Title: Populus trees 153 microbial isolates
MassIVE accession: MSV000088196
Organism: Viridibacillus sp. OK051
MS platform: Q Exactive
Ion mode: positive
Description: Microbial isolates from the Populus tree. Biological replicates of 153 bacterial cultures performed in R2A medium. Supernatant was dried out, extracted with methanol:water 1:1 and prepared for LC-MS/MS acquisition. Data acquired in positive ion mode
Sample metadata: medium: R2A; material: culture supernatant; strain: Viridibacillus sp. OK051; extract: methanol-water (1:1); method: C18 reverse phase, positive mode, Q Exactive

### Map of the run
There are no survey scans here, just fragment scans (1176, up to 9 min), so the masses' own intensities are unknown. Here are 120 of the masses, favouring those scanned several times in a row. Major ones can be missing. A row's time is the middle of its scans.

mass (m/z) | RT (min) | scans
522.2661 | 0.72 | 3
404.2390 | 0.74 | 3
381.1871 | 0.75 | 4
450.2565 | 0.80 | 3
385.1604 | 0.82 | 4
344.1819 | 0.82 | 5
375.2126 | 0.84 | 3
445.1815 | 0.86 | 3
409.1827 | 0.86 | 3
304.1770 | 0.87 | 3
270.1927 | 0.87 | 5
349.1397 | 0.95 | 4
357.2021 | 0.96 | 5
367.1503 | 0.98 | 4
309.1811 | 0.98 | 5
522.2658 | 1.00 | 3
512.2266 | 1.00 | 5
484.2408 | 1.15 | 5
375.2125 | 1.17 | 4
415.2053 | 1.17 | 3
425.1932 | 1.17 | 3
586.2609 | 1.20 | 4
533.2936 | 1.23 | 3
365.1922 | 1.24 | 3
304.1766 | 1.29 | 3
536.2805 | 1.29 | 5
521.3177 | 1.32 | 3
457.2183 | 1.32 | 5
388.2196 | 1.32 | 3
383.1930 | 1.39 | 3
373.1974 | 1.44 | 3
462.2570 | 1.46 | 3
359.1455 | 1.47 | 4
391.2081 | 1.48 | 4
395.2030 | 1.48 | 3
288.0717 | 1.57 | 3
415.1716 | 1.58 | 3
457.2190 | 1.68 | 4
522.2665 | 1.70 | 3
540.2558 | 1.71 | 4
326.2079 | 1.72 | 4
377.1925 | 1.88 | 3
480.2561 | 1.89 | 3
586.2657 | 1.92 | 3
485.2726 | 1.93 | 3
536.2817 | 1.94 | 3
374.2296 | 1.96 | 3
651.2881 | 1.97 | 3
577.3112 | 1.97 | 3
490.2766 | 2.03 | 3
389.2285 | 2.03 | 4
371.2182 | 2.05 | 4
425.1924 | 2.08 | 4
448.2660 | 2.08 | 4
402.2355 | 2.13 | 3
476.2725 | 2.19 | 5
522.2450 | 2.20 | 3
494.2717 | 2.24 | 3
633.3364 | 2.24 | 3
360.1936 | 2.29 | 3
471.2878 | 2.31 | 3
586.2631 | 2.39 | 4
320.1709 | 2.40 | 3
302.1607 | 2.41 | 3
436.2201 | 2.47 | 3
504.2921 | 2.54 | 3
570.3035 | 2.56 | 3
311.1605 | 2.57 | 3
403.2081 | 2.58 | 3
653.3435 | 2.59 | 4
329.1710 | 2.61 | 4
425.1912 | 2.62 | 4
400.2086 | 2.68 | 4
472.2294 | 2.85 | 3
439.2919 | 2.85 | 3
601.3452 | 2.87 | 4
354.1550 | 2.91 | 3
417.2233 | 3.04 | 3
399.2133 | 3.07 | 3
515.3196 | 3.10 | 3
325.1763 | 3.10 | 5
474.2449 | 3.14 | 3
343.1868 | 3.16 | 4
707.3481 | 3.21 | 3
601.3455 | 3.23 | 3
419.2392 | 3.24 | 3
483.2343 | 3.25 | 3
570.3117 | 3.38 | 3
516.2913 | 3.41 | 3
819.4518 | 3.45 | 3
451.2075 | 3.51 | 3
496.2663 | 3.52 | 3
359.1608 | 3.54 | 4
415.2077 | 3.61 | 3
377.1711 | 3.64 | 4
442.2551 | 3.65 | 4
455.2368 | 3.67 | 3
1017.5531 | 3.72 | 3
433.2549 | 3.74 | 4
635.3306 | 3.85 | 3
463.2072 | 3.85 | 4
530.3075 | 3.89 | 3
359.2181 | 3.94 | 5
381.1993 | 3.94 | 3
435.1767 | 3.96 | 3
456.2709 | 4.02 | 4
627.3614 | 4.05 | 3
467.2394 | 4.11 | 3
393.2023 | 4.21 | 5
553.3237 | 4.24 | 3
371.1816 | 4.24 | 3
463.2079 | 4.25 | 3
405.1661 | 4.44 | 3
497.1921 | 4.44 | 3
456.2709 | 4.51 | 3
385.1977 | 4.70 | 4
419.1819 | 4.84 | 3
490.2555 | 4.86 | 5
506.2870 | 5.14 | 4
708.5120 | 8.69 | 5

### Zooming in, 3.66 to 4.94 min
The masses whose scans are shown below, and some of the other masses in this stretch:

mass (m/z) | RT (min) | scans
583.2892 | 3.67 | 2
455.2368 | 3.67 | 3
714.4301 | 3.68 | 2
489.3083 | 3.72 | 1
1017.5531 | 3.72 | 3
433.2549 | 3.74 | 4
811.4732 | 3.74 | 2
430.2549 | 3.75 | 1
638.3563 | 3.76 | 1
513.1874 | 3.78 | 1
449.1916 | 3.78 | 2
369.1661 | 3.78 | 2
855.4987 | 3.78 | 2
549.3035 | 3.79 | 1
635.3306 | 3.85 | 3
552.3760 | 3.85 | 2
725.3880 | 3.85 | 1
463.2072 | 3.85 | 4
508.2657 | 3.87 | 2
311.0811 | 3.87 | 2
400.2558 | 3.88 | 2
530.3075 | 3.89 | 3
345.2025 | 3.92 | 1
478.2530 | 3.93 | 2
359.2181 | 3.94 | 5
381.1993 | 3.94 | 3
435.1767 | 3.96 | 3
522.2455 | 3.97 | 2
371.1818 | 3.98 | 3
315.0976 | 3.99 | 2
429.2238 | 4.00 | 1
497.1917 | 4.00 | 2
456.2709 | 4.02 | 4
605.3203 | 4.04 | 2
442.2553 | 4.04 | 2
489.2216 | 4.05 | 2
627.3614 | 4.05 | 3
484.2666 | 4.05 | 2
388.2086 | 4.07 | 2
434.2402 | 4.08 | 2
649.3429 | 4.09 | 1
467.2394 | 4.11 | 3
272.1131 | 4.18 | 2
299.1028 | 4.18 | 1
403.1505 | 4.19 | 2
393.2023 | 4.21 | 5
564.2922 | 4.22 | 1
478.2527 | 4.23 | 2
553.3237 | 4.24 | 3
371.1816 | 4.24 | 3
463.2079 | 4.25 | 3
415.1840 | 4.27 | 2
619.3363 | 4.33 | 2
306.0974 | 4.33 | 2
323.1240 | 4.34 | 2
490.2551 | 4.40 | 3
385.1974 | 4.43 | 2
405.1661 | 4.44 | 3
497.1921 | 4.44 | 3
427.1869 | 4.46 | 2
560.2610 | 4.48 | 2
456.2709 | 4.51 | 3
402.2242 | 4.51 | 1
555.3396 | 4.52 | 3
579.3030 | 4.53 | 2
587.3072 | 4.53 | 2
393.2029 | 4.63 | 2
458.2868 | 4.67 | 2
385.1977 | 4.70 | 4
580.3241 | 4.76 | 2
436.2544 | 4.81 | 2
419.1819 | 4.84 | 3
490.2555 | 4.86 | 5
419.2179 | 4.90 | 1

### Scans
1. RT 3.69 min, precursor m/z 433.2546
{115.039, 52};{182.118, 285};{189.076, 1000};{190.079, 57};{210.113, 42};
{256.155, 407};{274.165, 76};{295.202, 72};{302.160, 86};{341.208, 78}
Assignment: Ion C20H37N2O8+, likely [M+H]+ of C20H36N2O8; structure open. Likely class: Carboxylic acids and derivatives.
Assigned peaks:
  115.039 C5H7O3+
  182.118 C10H16NO2+
  189.076 C8H13O5+
  210.113 C11H16NO3+
  256.155 C13H22NO4+
  274.165 C13H24NO5+
  295.202 C16H27N2O3+
  302.160 C14H24NO6+
  341.208 C17H29N2O5+ (loss of C3H8O3)

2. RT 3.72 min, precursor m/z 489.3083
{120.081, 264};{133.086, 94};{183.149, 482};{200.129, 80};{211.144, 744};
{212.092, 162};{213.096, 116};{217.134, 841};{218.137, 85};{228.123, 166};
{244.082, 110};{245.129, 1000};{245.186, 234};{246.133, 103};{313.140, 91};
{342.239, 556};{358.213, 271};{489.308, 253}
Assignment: Ion C26H41N4O5+, likely [M+H]+ of C26H40N4O5; structure open. Likely class: Polypeptides.
Assigned peaks:
  183.149 C10H19N2O+
  200.129 C10H18NO3+
  211.144 C11H19N2O2+
  212.092 C10H14NO4+
  217.134 C13H17N2O+
  228.123 C11H18NO4+
  245.129 C14H17N2O2+
  245.186 C12H25N2O3+
  342.239 C17H32N3O4+
  358.213 C20H28N3O3+
  489.308 precursor

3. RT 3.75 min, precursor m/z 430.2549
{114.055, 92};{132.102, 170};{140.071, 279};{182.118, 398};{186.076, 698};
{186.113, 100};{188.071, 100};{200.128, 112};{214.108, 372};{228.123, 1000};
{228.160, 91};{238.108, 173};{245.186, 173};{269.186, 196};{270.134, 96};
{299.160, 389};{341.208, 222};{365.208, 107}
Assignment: Ion C20H36N3O7+, likely [M+H]+ of C20H35N3O7; structure open. Likely class: Carboxylic acids and derivatives.
Assigned peaks:
  114.055 C5H8NO2+
  132.102 C6H14NO2+
  140.071 C7H10NO2+
  182.118 C10H16NO2+
  186.076 C8H12NO4+
  186.113 C9H16NO3+
  188.071 C11H10NO2+
  200.128 C10H18NO3+
  214.108 C10H16NO4+
  228.123 C11H18NO4+
  228.160 C12H22NO3+
  238.108 C12H16NO4+
  245.186 C12H25N2O3+
  269.186 C14H25N2O3+
  270.134 C13H20NO5+
  299.160 C14H23N2O5+
  341.208 C17H29N2O5+ (loss of C3H7NO2)
  365.208 C19H29N2O5+

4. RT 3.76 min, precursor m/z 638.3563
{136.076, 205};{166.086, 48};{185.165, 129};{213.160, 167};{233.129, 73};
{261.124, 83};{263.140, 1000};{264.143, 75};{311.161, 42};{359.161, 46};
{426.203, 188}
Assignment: Ion C34H48N5O7+, likely [M+H]+ of C34H47N5O7; structure open. Likely class: Polypeptides.
Assigned peaks:
  136.076 C8H10NO+
  166.086 C9H12NO2+
  185.165 C10H21N2O+
  213.160 C11H21N2O2+
  233.129 C13H17N2O2+
  261.124 C14H17N2O3+
  263.140 C14H19N2O3+
  311.161 C15H23N2O5+
  359.161 C19H23N2O5+
  426.203 C23H28N3O5+

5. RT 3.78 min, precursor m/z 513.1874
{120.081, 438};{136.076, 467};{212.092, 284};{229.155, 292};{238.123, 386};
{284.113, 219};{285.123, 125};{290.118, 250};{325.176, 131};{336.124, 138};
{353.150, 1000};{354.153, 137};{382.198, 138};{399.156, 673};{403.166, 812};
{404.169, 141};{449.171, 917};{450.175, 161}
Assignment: Ion C26H29N2O9+, likely [M+H]+ of C26H28N2O9; structure open. Likely class: Carboxylic acids and derivatives.
Assigned peaks:
  136.076 C8H10NO+
  212.092 C10H14NO4+
  229.155 C11H21N2O3+
  238.123 C16H16NO+
  284.113 C13H18NO6+
  285.123 C16H17N2O3+
  290.118 C19H16NO2+
  336.124 C20H18NO4+
  353.150 C20H21N2O4+
  399.156 C21H23N2O6+
  403.166 C24H23N2O4+
  449.171 C25H25N2O6+ (loss of CH2O2 + H2O)

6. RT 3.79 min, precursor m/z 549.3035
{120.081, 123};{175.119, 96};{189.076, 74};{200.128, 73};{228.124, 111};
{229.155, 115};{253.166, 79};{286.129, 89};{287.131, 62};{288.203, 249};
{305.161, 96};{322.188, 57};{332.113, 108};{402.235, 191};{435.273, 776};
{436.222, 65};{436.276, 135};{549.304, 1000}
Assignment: Ion C26H41N6O7+, likely [M+H]+ of C26H40N6O7; structure open.
Assigned peaks:
  175.119 C6H15N4O2+
  189.076 C8H13O5+
  200.128 C10H18NO3+
  228.124 C11H18NO4+
  229.155 C11H21N2O3+
  253.166 C12H21N4O2+
  287.131 C6H19N6O7+
  288.203 C12H26N5O3+
  305.161 C15H21N4O3+
  322.188 C15H24N5O3+
  332.113 C17H18NO6+
  402.235 C17H32N5O6+
  435.273 C21H35N6O4+
  549.304 precursor

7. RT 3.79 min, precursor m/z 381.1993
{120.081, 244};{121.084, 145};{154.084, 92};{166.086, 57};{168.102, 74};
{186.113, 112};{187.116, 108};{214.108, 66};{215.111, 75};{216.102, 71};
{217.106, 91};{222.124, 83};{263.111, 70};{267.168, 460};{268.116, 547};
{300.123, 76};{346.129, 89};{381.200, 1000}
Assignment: Ion C17H30N2NaO6+, likely [M+Na]+ of C17H30N2O6; structure open. Likely class: Carboxylic acids and derivatives. This ion alone may not settle the call.
Assigned peaks:
  154.084 C6H13NNaO2+
  166.086 C9H12NO2+
  168.102 C9H14NO2+
  186.113 C9H16NO3+
  214.108 C10H16NO4+
  267.168 C12H24N2NaO3+
  268.116 C11H19NNaO5+
  381.200 precursor

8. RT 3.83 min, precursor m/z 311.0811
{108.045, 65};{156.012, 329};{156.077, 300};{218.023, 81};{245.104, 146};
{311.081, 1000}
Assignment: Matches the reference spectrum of Sulfadimethoxine. Formula C12H14N4O4S, ion [M+H]+, structure c1cc(S(=O)(=O)Nc2cc(OC)nc(OC)n2)ccc1N. Compound class: Benzenoids > Benzene and substituted derivatives.
Assigned peaks:
  108.045 C6H6NO+
  156.012 C6H6NO2S+
  156.077 C6H10N3O2+
  218.023 C6H8N3O4S+ (loss of C6H7N)
  245.104 C12H13N4O2+ (loss of H2O2S)
  311.081 precursor

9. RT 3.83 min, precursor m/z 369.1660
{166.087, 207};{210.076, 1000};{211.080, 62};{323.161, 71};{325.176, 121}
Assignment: Ion C17H25N2O7+, likely [M+H]+ of C17H24N2O7; structure open. Likely class: Carboxylic acids and derivatives.
Assigned peaks:
  166.087 C9H12NO2+
  210.076 C10H12NO4+
  323.161 C16H23N2O5+ (loss of CH2O2)
  325.176 C16H25N2O5+ (loss of CO2)

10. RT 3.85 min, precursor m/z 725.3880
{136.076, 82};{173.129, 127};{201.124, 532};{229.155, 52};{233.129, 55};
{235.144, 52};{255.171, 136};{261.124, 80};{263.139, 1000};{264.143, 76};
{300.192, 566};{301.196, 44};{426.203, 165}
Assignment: Ion C37H53N6O9+, likely [M+H]+ of C37H52N6O9; structure open. Likely class: Carboxylic acids and derivatives.
Assigned peaks:
  136.076 C8H10NO+
  173.129 C8H17N2O2+
  201.124 C9H17N2O3+
  229.155 C11H21N2O3+
  233.129 C13H17N2O2+
  235.144 C13H19N2O2+
  255.171 C13H23N2O3+
  261.124 C14H17N2O3+
  263.139 C14H19N2O3+
  300.192 C14H26N3O4+
  426.203 C23H28N3O5+
Chance of each structure for C37H52N6O9 [M+H]+:
  CC(C)CC(NC(=O)C(N)CO)C(=O)NC(C(=O)NC(Cc1ccc(O)cc1)C(=O)N1CCCC1C(=O)NC(Cc1ccccc1)C(=O)O)C(C)C (in silico), p=10%
  other, p=90%

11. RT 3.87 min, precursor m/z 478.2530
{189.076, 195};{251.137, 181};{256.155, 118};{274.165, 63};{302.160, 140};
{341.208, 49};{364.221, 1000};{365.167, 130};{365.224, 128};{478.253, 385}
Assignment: Ion C22H37N3NaO7+, likely [M+Na]+ of C22H37N3O7; structure open.
Assigned peaks:
  189.076 C8H13O5+
  251.137 C11H20N2NaO3+
  256.155 C13H22NO4+
  274.165 C13H24NO5+
  302.160 C14H24NO6+
  341.208 C17H29N2O5+
  364.221 C17H31N3NaO4+
  365.167 C16H26N2NaO6+
  478.253 precursor

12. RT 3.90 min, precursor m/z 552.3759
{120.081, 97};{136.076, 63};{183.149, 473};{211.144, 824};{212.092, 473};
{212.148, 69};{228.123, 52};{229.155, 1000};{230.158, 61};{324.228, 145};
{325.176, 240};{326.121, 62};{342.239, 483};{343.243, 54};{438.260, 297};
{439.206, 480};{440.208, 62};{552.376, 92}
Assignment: Ion C28H50N5O6+, likely [M+H]+ of C28H49N5O6; structure open.
Assigned peaks:
  136.076 C8H10NO+
  183.149 C10H19N2O+
  211.144 C11H19N2O2+
  212.092 C10H14NO4+
  228.123 C11H18NO4+
  229.155 C11H21N2O3+
  324.228 C17H30N3O3+
  325.176 C16H25N2O5+
  342.239 C17H32N3O4+
  438.260 C22H36N3O6+
  552.376 precursor
Chance of each structure for C28H49N5O6 [M+H]+:
  CCC(C)C(N)C(=O)N1CCCC1C(=O)NC(C(=O)N1CCCC1C(=O)NC(C(=O)O)C(C)CC)C(C)CC (in silico), p=10%
  CC(C)CC(NC(=O)C(CC(C)C)NC(=O)C1CCCN1C(=O)C(CC(C)C)NC(=O)C1CCCN1)C(=O)O, p=4%
  other, p=86%

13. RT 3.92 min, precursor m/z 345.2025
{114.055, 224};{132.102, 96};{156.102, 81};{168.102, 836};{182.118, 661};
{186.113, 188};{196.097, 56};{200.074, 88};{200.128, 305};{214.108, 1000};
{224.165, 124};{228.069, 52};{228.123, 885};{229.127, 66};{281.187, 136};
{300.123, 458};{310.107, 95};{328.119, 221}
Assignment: Ion C16H29N2O6+, likely [M+H]+ of C16H28N2O6; structure open. Likely class: Carboxylic acids and derivatives.
Assigned peaks:
  114.055 C5H8NO2+
  132.102 C6H14NO2+
  156.102 C8H14NO2+
  168.102 C9H14NO2+
  182.118 C10H16NO2+
  186.113 C9H16NO3+
  196.097 C10H14NO3+
  200.128 C10H18NO3+
  214.108 C10H16NO4+
  224.165 C13H22NO2+
  228.123 C11H18NO4+
  281.187 C15H25N2O3+ (loss of CH2O2 + H2O)

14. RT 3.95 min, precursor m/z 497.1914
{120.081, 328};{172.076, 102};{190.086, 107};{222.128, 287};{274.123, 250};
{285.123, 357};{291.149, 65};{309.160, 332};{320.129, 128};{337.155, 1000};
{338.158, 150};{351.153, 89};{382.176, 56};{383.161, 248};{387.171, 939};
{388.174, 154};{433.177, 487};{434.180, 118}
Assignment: Ion C26H29N2O8+, likely [M+H]+ of C26H28N2O8; structure open. Likely class: Carboxylic acids and derivatives.
Assigned peaks:
  172.076 C11H10NO+
  190.086 C11H12NO2+
  222.128 C16H16N+
  274.123 C19H16NO+
  285.123 C16H17N2O3+
  291.149 C19H19N2O+
  309.160 C19H21N2O2+
  320.129 C20H18NO3+
  337.155 C20H21N2O3+
  383.161 C21H23N2O5+
  387.171 C24H23N2O3+
  433.177 C25H25N2O5+ (loss of CH2O2 + H2O)

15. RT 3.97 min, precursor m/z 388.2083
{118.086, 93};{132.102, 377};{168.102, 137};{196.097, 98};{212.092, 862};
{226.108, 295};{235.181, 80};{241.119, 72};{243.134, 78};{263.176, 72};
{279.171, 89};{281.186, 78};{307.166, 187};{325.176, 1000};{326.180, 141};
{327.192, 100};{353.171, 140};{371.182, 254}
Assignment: Ion C17H30N3O7+, likely [M+NH4]+ of C17H26N2O7; structure open. Likely class: Carboxylic acids and derivatives.
Assigned peaks:
  118.086 C5H12NO2+
  132.102 C6H14NO2+
  168.102 C9H14NO2+
  196.097 C10H14NO3+
  212.092 C10H14NO4+
  226.108 C11H16NO4+
  235.181 C14H23N2O+
  241.119 C11H17N2O4+
  243.134 C11H19N2O4+
  263.176 C15H23N2O2+
  279.171 C15H23N2O3+
  281.186 C15H25N2O3+
  307.166 C16H23N2O4+
  325.176 C16H25N2O5+ (loss of CH5NO2)
  327.192 C16H27N2O5+ (loss of CH3NO2)
  353.171 C17H25N2O6+ (loss of H2O + NH3)
  371.182 C17H27N2O7+ (loss of NH3)

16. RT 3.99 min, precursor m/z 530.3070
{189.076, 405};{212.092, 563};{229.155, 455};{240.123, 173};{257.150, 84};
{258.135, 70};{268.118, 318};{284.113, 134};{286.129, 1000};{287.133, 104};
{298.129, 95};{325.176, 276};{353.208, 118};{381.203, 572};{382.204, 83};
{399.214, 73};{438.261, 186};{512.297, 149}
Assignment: Ion C25H44N3O9+, likely [M+H]+ of C25H43N3O9; structure open. Likely class: Carboxylic acids and derivatives.
Assigned peaks:
  189.076 C8H13O5+
  212.092 C10H14NO4+
  229.155 C11H21N2O3+
  240.123 C12H18NO4+
  257.150 C12H21N2O4+
  258.135 C12H20NO5+
  268.118 C13H18NO5+
  284.113 C13H18NO6+
  286.129 C13H20NO6+
  298.129 C14H20NO6+
  325.176 C16H25N2O5+
  353.208 C18H29N2O5+
  381.203 C19H29N2O6+
  399.214 C19H31N2O7+
  438.261 C22H36N3O6+ (loss of C3H8O3)
  512.297 C25H42N3O8+ (loss of H2O)

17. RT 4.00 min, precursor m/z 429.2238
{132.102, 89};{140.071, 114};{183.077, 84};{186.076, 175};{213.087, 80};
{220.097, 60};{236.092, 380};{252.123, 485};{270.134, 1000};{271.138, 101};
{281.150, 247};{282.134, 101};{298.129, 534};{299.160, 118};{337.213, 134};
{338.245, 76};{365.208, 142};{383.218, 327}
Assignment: Ion C20H33N2O8+, likely [M+H]+ of C20H32N2O8; structure open. Likely class: Carboxylic acids and derivatives.
Assigned peaks:
  132.102 C6H14NO2+
  140.071 C7H10NO2+
  183.077 C8H11N2O3+
  186.076 C8H12NO4+
  213.087 C9H13N2O4+
  220.097 C12H14NO3+
  236.092 C12H14NO4+
  252.123 C13H18NO4+
  270.134 C13H20NO5+
  281.150 C14H21N2O4+
  282.134 C14H20NO5+
  298.129 C14H20NO6+
  299.160 C14H23N2O5+
  337.213 C18H29N2O4+ (loss of C2H4O4)
  365.208 C19H29N2O5+ (loss of CH2O2 + H2O)
  383.218 C19H31N2O6+ (loss of CH2O2)

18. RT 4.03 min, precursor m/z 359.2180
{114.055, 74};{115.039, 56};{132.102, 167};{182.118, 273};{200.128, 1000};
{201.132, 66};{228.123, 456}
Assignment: This mass peaks at the same time as that of scan 7, and the two masses fit one molecule, C17H30N2O6, as [M+Na]+ there and [M+H]+ here. That would make the ion C17H31N2O6+.
Assigned peaks:
  114.055 C5H8NO2+
  115.039 C5H7O3+
  132.102 C6H14NO2+
  182.118 C10H16NO2+
  200.128 C10H18NO3+
  228.123 C11H18NO4+

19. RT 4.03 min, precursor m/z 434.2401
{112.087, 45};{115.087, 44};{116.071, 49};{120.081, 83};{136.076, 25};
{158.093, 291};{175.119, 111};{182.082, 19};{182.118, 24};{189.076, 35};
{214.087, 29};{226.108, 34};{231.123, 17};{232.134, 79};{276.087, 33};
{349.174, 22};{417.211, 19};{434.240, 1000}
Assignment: Ion C21H32N5O5+, likely [M+H]+ of C21H31N5O5; structure open. Likely class: Carboxylic acids and derivatives.
Assigned peaks:
  112.087 C5H10N3+
  115.087 C5H11N2O+
  116.071 C5H10NO2+
  136.076 C8H10NO+
  158.093 C6H12N3O2+
  175.119 C6H15N4O2+
  182.082 C9H12NO3+
  182.118 C10H16NO2+
  189.076 C8H13O5+
  214.087 C13H12NO2+
  226.108 C11H16NO4+
  231.123 C11H19O5+
  232.134 C14H18NO2+
  276.087 C14H14NO5+
  434.240 precursor

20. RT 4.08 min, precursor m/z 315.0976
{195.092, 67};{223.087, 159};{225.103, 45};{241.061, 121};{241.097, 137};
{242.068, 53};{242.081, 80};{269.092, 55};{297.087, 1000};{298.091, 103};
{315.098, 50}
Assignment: Ion C16H15N2O5+, likely [M+H]+ of C16H14N2O5; structure open.
Assigned peaks:
  195.092 C13H11N2+
  223.087 C14H11N2O+ (loss of C2H4O4)
  225.103 C14H13N2O+ (loss of C2H2O4)
  241.061 C13H9N2O3+ (loss of C3H6O2)
  241.097 C14H13N2O2+ (loss of C2H2O3)
  242.081 C14H12NO3+ (loss of C2H3NO2)
  269.092 C15H13N2O3+ (loss of CH2O2)
  297.087 C16H13N2O4+ (loss of H2O)
  315.098 precursor

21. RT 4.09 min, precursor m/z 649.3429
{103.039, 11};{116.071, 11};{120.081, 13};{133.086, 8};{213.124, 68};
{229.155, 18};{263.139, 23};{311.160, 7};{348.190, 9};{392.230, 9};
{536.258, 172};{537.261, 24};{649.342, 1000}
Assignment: Fragments with one fitting formula: 116.071 C5H10NO2+, 103.039 C4H7O3+.

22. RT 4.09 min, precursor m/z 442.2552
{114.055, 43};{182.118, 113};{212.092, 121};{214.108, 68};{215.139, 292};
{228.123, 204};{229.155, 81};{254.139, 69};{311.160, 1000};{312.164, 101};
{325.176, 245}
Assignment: Ion C21H36N3O7+, likely [M+H]+ of C21H35N3O7; structure open. Likely class: Carboxylic acids and derivatives.
Assigned peaks:
  114.055 C5H8NO2+
  182.118 C10H16NO2+
  212.092 C10H14NO4+
  214.108 C10H16NO4+
  215.139 C10H19N2O3+
  228.123 C11H18NO4+
  229.155 C11H21N2O3+
  254.139 C13H20NO4+
  311.160 C15H23N2O5+
  325.176 C16H25N2O5+

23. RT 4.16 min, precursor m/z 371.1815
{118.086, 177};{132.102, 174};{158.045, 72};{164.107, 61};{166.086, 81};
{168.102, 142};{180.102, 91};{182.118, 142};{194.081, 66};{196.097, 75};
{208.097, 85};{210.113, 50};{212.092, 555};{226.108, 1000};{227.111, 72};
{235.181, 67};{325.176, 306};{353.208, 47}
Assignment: Ion formula C17H27N2O7+; adduct and structure open. Likely class: Carboxylic acids and derivatives.
Assigned peaks:
  118.086 C5H12NO2+
  132.102 C6H14NO2+
  158.045 C6H8NO4+
  164.107 C10H14NO+
  166.086 C9H12NO2+
  168.102 C9H14NO2+
  180.102 C10H14NO2+
  182.118 C10H16NO2+
  194.081 C10H12NO3+
  196.097 C10H14NO3+
  208.097 C11H14NO3+
  210.113 C11H16NO3+
  212.092 C10H14NO4+
  226.108 C11H16NO4+
  235.181 C14H23N2O+
  325.176 C16H25N2O5+ (loss of CH2O2)

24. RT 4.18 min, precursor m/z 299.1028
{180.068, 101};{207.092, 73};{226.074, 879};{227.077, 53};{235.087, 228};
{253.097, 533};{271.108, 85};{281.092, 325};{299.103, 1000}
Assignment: Ion C16H15N2O4+, likely [M+H]+ of C16H14N2O4; structure open. Likely class: Harmala alkaloids.
Assigned peaks:
  180.068 C12H8N2+•
  207.092 C14H11N2+ (loss of C2H4O4)
  226.074 C13H10N2O2+•
  235.087 C15H11N2O+ (loss of CH2O2 + H2O)
  253.097 C15H13N2O2+ (loss of CH2O2)
  271.108 C15H15N2O3+ (loss of CO)
  281.092 C16H13N2O3+ (loss of H2O)
  299.103 precursor
Chance of each structure for C16H14N2O4 [M+H]+:
  CC(Cc1nc(C(=O)O)cc2c1[nH]c1ccccc12)C(=O)O (in silico), p=15%
  O=C(O)CCCc1nc(C(=O)O)cc2c1[nH]c1ccccc12 (in silico), p=3%
  other, p=82%

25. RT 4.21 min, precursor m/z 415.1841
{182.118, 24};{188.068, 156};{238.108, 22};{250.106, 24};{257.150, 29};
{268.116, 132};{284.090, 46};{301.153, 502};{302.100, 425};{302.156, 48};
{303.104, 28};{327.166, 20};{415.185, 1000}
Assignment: Ion C20H28N2NaO6+, likely [M+Na]+ of C20H28N2O6; structure open. Likely class: Carboxylic acids and derivatives.
Assigned peaks:
  182.118 C10H16NO2+
  188.068 C9H11NNaO2+
  238.108 C12H16NO4+
  250.106 C11H17NNaO4+
  257.150 C12H21N2O4+
  268.116 C11H19NNaO5+
  284.090 C14H15NNaO4+
  301.153 C15H22N2NaO3+
  302.100 C14H17NNaO5+
  415.185 precursor
Chance of each structure for C20H28N2O6 [M+Na]+:
  CC(C)CC(NC(=O)C(Cc1ccccc1)NC(=O)CCCC(=O)O)C(=O)O (in silico), p=9%
  CC(C)CC(NC(=O)CCCC(=O)O)C(=O)NC(Cc1ccccc1)C(=O)O (in silico), p=5%
  other, p=86%

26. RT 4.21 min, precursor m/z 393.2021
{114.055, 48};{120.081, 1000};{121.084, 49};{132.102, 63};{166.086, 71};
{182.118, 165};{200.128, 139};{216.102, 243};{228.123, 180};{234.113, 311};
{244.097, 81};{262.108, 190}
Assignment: Elutes with scan 25, and together they fit one molecule, C20H28N2O6, as [M+Na]+ there and [M+H]+ here. The ion is then C20H29N2O6+.
Assigned peaks:
  114.055 C5H8NO2+
  132.102 C6H14NO2+
  166.086 C9H12NO2+
  182.118 C10H16NO2+
  200.128 C10H18NO3+
  216.102 C13H14NO2+
  228.123 C11H18NO4+
  234.113 C13H16NO3+
  244.097 C14H14NO3+
  262.108 C14H16NO4+

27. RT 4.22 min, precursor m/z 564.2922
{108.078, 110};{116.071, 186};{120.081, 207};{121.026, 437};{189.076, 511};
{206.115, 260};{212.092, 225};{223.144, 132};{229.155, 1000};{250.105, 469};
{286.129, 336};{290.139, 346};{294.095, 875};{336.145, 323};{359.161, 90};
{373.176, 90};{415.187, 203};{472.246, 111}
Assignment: Ranked ion formulas (unconfirmed): C28H42N3O9+ 0.58. Top candidate: [M+H]+ of C28H41N3O9. Assuming C28H42N3O9+: peaks explained: 472.246 C25H34N3O6+, 415.187 C22H27N2O6+, 373.176 C20H25N2O5+, 359.161 C19H23N2O5+, 336.145 C17H22NO6+, 290.139 C16H20NO4+, 286.129 C13H20NO6+, 229.155 C11H21N2O3+, 223.144 C12H19N2O2+, 212.092 C10H14NO4+, 189.076 C8H13O5+, 116.071 C5H10NO2+.

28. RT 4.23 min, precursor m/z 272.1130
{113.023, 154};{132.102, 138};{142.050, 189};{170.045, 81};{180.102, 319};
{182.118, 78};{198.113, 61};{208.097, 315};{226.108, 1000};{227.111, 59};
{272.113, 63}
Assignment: Ion formula C12H18NO6+; adduct and structure open. Likely class: Carboxylic acids and derivatives.
Assigned peaks:
  113.023 C5H5O3+
  132.102 C6H14NO2+
  142.050 C6H8NO3+
  170.045 C7H8NO4+
  180.102 C10H14NO2+ (loss of C2H4O4)
  182.118 C10H16NO2+ (loss of C2H2O4)
  198.113 C10H16NO3+ (loss of C2H2O3)
  208.097 C11H14NO3+ (loss of CH2O2 + H2O)
  226.108 C11H16NO4+ (loss of CH2O2)
  272.113 precursor

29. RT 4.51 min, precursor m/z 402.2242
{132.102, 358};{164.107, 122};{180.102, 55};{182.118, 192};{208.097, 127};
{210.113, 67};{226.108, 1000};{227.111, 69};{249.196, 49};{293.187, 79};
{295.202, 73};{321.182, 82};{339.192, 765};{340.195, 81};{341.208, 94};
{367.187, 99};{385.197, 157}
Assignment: Ion formula C18H32N3O7+; adduct and structure open. Likely class: Carboxylic acids and derivatives.
Assigned peaks:
  132.102 C6H14NO2+
  164.107 C10H14NO+
  180.102 C10H14NO2+
  182.118 C10H16NO2+
  208.097 C11H14NO3+
  210.113 C11H16NO3+
  226.108 C11H16NO4+
  249.196 C15H25N2O+
  293.187 C16H25N2O3+
  295.202 C16H27N2O3+
  321.182 C17H25N2O4+
  339.192 C17H27N2O5+ (loss of CH5NO2)
  341.208 C17H29N2O5+ (loss of CH3NO2)
  367.187 C18H27N2O6+ (loss of H2O + NH3)
  385.197 C18H29N2O7+ (loss of NH3)

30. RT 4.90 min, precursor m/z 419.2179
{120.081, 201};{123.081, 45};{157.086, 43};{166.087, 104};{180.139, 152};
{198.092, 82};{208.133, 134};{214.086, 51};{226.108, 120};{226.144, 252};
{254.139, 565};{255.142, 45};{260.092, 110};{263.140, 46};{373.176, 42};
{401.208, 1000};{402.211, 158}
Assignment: Ion C22H31N2O6+, likely [M+H]+ of C22H30N2O6; structure open.
Assigned peaks:
  123.081 C8H11O+
  157.086 C8H13O3+
  166.087 C9H12NO2+
  180.139 C11H18NO+
  198.092 C13H12NO+
  208.133 C12H18NO2+
  214.086 C13H12NO2+
  226.108 C11H16NO4+
  226.144 C12H20NO3+
  254.139 C13H20NO4+
  260.092 C14H14NO4+
  263.140 C14H19N2O3+
  373.176 C20H25N2O5+ (loss of C2H6O)
  401.208 C22H29N2O5+ (loss of H2O)

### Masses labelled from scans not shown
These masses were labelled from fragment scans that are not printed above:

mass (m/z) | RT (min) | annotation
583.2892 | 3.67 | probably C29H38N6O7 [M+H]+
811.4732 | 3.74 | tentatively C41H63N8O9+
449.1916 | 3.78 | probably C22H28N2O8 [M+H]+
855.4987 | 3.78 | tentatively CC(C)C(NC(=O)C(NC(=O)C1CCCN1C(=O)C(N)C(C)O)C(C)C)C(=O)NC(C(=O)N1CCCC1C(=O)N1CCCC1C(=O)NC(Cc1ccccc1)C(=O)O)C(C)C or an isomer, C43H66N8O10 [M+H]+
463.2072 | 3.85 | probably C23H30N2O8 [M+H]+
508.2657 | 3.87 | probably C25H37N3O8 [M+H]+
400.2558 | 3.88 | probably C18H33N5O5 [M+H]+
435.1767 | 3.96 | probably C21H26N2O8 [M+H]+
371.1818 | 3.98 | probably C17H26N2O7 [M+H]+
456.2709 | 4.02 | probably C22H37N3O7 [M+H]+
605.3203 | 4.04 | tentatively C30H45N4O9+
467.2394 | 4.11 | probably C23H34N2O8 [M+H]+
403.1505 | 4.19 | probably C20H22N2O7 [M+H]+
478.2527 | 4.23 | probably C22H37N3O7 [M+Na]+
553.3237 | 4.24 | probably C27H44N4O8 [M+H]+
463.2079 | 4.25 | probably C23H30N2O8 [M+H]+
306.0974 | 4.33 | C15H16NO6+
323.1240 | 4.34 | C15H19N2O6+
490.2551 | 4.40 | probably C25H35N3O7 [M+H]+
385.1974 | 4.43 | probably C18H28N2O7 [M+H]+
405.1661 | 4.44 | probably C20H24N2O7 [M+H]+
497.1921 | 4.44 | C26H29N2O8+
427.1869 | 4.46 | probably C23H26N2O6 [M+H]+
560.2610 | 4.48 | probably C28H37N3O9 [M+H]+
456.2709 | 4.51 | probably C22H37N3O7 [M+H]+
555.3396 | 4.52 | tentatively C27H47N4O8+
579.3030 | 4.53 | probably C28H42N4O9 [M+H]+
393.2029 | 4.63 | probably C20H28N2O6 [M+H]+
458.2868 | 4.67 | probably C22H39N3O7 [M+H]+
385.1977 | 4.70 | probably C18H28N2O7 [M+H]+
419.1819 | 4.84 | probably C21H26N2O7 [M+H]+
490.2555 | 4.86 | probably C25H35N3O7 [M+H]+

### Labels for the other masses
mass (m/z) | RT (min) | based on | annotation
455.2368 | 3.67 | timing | probably [M+Na]+ of the molecule that gives 433.2549 (C20H36N2O8)
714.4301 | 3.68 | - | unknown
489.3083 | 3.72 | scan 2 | probably C26H40N4O5 [M+H]+
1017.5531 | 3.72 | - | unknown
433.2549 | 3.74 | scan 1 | probably C20H36N2O8 [M+H]+
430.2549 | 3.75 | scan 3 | probably C20H35N3O7 [M+H]+
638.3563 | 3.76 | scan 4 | probably C34H47N5O7 [M+H]+
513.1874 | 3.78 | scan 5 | probably C26H28N2O9 [M+H]+
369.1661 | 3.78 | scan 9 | probably C17H24N2O7 [M+H]+
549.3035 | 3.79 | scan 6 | probably C26H40N6O7 [M+H]+
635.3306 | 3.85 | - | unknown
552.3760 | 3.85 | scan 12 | probably C28H49N5O6 [M+H]+
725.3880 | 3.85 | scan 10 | probably C37H52N6O9 [M+H]+
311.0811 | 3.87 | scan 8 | putatively Sulfadimethoxine, C12H14N4O4S [M+H]+, often an added standard
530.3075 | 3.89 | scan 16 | probably C25H43N3O9 [M+H]+
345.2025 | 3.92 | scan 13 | probably C16H28N2O6 [M+H]+
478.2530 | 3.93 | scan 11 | probably C22H37N3O7 [M+Na]+
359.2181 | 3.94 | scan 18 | probably C17H30N2O6 [M+H]+
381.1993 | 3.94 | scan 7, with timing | probably [M+Na]+ of the molecule that gives 359.2181 (C17H30N2O6)
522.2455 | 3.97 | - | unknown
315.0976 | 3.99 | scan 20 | probably C16H14N2O5 [M+H]+
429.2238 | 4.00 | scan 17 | probably C20H32N2O8 [M+H]+
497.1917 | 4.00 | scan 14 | probably C26H28N2O8 [M+H]+
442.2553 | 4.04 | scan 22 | probably C21H35N3O7 [M+H]+
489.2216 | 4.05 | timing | probably [M+Na]+ of the molecule that gives 467.2394 (C23H34N2O8)
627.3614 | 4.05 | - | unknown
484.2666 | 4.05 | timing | probably [M+NH4]+ of the molecule that gives 467.2394 (C23H34N2O8)
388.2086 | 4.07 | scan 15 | probably C17H26N2O7 [M+NH4]+
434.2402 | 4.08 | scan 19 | probably C21H31N5O5 [M+H]+
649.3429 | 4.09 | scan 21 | unknown
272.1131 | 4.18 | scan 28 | C12H18NO6+
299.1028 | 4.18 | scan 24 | probably C16H14N2O4 [M+H]+
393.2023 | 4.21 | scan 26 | probably C20H28N2O6 [M+H]+
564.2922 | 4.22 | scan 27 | unknown
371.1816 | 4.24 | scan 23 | C17H27N2O7+
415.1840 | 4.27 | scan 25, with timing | probably [M+Na]+ of the molecule that gives 393.2023 (C20H28N2O6)
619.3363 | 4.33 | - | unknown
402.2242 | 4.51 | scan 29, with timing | probably [M+NH4]+ of the molecule that gives 385.1974 (C18H28N2O7)
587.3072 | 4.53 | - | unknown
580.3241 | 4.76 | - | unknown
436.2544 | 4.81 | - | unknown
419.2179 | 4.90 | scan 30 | probably C22H30N2O6 [M+H]+

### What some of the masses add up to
- At 3.74 min, 2 masses probably come from one molecule, C20H36N2O8: 433.2549 [M+H]+ and 455.2368 [M+Na]+.
- At 3.94 min, 2 masses probably come from one molecule, C17H30N2O6: 359.2181 [M+H]+ and 381.1993 [M+Na]+.
- At 4.11 min, 3 masses probably come from one molecule, C23H34N2O8: 467.2394 [M+H]+, 489.2216 [M+Na]+ and 484.2666 [M+NH4]+.
- At 4.21 min, 2 masses probably come from one molecule, C20H28N2O6: 393.2023 [M+H]+ and 415.1840 [M+Na]+.
- At 4.43 min, 2 masses probably come from one molecule, C18H28N2O7: 385.1974 [M+H]+ and 402.2242 [M+NH4]+.